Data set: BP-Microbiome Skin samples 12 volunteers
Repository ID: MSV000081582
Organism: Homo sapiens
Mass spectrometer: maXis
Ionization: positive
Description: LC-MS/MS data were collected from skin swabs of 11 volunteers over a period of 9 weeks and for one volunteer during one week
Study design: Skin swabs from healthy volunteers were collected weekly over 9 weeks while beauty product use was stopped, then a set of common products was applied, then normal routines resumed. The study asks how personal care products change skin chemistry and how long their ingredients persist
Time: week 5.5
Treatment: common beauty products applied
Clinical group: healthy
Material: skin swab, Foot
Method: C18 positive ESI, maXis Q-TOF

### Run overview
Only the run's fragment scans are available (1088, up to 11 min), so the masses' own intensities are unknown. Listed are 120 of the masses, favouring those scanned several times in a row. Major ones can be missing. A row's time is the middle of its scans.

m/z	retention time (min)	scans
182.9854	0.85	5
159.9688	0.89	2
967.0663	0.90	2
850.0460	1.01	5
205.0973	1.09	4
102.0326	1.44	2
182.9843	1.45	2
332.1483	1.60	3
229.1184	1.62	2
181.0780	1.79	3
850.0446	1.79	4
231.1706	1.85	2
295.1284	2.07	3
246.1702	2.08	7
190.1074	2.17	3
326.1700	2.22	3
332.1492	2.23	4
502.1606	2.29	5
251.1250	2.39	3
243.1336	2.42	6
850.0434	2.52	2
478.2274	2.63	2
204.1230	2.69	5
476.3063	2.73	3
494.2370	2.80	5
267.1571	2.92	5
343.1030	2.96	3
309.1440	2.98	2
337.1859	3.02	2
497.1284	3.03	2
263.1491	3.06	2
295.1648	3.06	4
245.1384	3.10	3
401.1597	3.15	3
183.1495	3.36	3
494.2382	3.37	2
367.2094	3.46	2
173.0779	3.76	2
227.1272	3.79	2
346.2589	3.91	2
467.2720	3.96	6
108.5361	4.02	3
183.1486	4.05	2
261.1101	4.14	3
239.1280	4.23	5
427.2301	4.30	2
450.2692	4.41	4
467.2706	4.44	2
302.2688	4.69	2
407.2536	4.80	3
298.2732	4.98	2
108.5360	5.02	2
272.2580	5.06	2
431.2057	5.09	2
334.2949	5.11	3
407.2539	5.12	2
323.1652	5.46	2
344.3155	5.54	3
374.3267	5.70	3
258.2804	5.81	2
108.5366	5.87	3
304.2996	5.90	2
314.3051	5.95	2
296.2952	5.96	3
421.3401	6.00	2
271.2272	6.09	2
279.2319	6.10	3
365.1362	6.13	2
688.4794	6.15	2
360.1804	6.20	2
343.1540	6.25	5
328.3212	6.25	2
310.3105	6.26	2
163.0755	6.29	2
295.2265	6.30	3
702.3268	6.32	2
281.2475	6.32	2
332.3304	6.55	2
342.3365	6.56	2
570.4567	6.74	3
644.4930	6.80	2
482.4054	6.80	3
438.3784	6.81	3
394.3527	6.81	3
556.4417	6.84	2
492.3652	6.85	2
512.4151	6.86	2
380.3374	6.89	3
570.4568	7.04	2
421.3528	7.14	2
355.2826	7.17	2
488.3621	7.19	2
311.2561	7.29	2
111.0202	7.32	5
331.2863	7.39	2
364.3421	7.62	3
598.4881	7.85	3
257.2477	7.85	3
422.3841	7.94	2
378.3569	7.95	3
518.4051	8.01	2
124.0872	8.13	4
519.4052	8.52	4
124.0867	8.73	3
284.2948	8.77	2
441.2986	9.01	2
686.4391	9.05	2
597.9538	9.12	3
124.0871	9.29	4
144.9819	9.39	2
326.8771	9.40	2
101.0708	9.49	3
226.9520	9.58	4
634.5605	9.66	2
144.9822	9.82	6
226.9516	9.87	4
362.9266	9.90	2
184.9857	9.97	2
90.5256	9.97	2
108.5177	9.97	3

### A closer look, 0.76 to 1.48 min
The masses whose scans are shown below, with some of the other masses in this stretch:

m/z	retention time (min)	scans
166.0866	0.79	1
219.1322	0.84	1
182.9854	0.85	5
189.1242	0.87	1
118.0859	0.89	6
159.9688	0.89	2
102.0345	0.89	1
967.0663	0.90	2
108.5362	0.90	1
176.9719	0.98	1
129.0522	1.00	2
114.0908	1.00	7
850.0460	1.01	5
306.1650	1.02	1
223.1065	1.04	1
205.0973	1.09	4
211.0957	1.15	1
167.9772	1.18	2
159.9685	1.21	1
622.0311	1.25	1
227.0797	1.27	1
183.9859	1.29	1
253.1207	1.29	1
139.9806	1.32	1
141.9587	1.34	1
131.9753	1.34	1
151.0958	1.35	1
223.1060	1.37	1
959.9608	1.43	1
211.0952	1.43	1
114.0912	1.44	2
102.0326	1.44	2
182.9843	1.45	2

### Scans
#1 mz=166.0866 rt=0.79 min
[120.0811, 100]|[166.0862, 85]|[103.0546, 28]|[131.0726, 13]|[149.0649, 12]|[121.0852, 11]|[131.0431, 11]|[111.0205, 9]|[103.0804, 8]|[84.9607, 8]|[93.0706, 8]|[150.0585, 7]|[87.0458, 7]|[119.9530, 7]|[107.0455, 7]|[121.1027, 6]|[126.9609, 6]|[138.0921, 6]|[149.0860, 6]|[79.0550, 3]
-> Likely formula C9H11NO2 ([M+H]+, ion C9H12NO2+).
Structure candidates for C9H11NO2 [M+H]+, most likely first: Phenylalanine, NC(Cc1ccccc1)C(=O)O: 0.11; Atrolactamide, CC(O)(C(N)=O)c1ccccc1: 0.05; none of these: 0.84
Peak formulas, by exact mass: 93.0706 = C7H9+ loss of C2H3NO2; 103.0546 = C8H7+ loss of CH5NO2; 120.0811 = C8H10N+ loss of CH2O2; 138.0921 = C8H12NO+ loss of CO; 166.0862 = C9H12NO2+ (precursor)

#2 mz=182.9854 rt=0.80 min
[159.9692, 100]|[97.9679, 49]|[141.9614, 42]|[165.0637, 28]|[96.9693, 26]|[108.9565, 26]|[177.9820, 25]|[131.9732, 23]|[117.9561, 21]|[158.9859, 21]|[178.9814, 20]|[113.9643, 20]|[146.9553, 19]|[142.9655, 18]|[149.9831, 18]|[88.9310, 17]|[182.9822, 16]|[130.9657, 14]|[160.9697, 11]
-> Likely inorganic or metal-containing ion.

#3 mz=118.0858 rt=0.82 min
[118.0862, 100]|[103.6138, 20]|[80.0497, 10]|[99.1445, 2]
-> Ion formula C5H12NO2+; adduct and structure open. A better scan would help confirm this.

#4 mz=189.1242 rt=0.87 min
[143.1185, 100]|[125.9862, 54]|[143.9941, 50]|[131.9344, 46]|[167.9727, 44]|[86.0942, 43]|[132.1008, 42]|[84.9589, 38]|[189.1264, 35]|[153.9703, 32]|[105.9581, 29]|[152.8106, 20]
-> [M+H]+ of C8H16N2O3; a weak lead is Gly-Leu, CC(C)CC(NC(=O)CN)C(=O)O or something close to it. Much of the strong signal is not assigned to this ion.

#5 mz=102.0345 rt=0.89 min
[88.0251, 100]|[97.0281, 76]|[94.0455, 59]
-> Best ion formula, uncertain: C7H4N+. Possibly formed in the source. Much of the strong signal is not assigned to this ion.

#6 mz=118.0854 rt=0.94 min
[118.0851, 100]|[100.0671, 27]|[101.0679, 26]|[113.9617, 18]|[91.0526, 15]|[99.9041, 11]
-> Best ion formula, uncertain: C5H12NO2+. A better scan would help confirm this.

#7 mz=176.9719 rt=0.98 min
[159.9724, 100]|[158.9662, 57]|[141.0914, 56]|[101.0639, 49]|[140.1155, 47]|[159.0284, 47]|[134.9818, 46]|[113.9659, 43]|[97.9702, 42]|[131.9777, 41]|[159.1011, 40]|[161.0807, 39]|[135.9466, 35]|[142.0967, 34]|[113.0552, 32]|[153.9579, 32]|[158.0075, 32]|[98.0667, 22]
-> Best ion formula, uncertain: CH7O6P2+. A better scan would help confirm this. Much of the strong signal is not assigned to this ion.

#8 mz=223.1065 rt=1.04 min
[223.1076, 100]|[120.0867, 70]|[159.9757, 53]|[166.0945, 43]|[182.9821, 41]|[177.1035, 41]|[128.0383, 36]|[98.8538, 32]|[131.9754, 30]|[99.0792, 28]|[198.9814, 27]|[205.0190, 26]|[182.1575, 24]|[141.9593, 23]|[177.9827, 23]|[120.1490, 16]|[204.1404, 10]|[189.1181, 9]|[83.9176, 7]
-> Best ion formula, uncertain: C11H15N2O3+. A better scan would help confirm this. Much of the strong signal is not assigned to this ion.

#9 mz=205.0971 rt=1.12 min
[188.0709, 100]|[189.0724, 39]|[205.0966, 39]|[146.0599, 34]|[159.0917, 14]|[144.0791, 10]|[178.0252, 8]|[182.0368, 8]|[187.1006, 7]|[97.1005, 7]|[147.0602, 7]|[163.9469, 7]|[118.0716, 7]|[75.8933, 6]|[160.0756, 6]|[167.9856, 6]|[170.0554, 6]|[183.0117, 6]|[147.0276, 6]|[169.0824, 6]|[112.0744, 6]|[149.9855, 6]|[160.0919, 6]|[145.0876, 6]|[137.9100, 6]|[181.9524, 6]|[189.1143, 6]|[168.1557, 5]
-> Likely Tryptophan, NC(Cc1c[nH]c2ccccc12)C(=O)O (C11H12N2O2, [M+H]+). A better scan would help confirm this.
Structure candidates for C11H12N2O2 [M+H]+, most likely first: Tryptophan, NC(Cc1c[nH]c2ccccc12)C(=O)O: 0.72; none of these: 0.28
Peak formulas, by exact mass: 112.0744 = C6H10NO+ loss of C5H3NO; 146.0599 = C9H8NO+ loss of C2H5NO; 159.0917 = C10H11N2+ tryptophan immonium; 160.0756 = C10H10NO+ loss of CH3NO; 188.0709 = C11H10NO2+ loss of NH3; 205.0966 = C11H13N2O2+ (precursor)

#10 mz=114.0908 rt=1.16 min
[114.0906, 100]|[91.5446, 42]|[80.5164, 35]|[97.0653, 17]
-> Ion formula C6H12NO+; adduct and structure open. A better scan would help confirm this.

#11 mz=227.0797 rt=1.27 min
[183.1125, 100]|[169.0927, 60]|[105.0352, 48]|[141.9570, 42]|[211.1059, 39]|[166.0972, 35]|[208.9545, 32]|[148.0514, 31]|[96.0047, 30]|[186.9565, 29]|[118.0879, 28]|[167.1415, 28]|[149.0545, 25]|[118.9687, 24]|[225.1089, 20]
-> Ion formula C11H12N2NaO2+; adduct and structure open. Another ion of the same compound would help confirm this. Much of the strong signal is not assigned to this ion.

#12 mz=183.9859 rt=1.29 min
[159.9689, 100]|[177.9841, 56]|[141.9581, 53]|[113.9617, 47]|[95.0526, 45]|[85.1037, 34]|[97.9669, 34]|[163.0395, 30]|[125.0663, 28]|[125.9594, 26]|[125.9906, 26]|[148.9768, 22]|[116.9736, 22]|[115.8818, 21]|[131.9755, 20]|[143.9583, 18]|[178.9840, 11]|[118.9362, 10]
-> Likely inorganic or metal-containing ion. A better scan would help confirm this.

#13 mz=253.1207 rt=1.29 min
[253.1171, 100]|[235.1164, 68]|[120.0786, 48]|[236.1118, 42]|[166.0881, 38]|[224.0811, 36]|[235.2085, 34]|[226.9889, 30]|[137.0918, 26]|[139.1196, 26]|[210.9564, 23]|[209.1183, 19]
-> Best ion formula, uncertain: C12H17N2O4+. A better scan would help confirm this.

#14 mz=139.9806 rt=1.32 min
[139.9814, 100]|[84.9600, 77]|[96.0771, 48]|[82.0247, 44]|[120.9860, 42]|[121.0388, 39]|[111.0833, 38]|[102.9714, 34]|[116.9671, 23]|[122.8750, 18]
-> Likely inorganic or metal-containing ion. A better scan would help confirm this.

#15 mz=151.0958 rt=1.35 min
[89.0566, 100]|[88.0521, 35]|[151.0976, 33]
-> Ion formula C6H15O4+; adduct and structure open. A better scan would help confirm this.

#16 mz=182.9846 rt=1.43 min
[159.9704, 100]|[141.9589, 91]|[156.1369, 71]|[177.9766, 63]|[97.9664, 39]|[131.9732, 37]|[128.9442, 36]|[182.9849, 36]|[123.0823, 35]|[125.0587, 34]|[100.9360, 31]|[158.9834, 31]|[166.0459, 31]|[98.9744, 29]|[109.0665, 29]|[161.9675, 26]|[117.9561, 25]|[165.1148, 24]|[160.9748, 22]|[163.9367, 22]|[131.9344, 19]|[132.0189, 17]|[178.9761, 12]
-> Likely inorganic or metal-containing ion. A better scan would help confirm this.

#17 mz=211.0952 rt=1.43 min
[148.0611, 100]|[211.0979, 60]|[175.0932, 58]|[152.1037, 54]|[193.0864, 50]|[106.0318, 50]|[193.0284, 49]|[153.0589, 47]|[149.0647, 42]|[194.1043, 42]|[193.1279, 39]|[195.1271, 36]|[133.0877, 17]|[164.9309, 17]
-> Ion formula C11H15O4+; adduct and structure open. A better scan would help confirm this. Much of the strong signal is not assigned to this ion.

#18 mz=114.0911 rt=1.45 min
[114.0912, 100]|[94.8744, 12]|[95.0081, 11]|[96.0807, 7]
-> Best ion formula, uncertain: C6H12NO+.

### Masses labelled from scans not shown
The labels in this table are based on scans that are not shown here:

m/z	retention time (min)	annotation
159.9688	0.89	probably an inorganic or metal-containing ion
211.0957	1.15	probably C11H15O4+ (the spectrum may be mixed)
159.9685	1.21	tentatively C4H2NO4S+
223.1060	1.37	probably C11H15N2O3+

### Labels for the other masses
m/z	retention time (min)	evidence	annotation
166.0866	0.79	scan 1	probably C9H11NO2 [M+H]+
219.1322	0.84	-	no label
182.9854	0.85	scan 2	probably an inorganic or metal-containing ion
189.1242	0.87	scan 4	tentatively Gly-Leu or an isomer, C8H16N2O3 [M+H]+ (the spectrum may be mixed)
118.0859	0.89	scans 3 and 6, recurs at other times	probably C5H12NO2+ (perhaps background, or a peak's tail)
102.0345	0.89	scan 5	tentatively C7H4N+ (the spectrum may be mixed)
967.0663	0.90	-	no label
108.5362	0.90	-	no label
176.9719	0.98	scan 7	tentatively CH7O6P2+ (the spectrum may be mixed)
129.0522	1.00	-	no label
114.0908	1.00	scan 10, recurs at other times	probably C6H12NO+ (perhaps background, or a peak's tail)
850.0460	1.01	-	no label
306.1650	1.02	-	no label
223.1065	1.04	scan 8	tentatively C11H15N2O3+ (the spectrum may be mixed)
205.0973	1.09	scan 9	likely Tryptophan, C11H12N2O2 [M+H]+
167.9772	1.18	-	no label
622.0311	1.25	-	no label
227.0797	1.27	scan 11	probably C11H12N2NaO2+ (the spectrum may be mixed)
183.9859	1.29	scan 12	probably an inorganic or metal-containing ion
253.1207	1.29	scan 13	tentatively C12H17N2O4+
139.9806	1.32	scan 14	probably an inorganic or metal-containing ion
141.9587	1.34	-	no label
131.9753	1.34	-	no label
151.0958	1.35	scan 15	probably C6H15O4+
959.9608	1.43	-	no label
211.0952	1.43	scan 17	probably C11H15O4+ (the spectrum may be mixed)
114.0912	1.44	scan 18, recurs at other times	tentatively C6H12NO+ (perhaps background, or a peak's tail)
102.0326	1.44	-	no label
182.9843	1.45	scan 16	probably an inorganic or metal-containing ion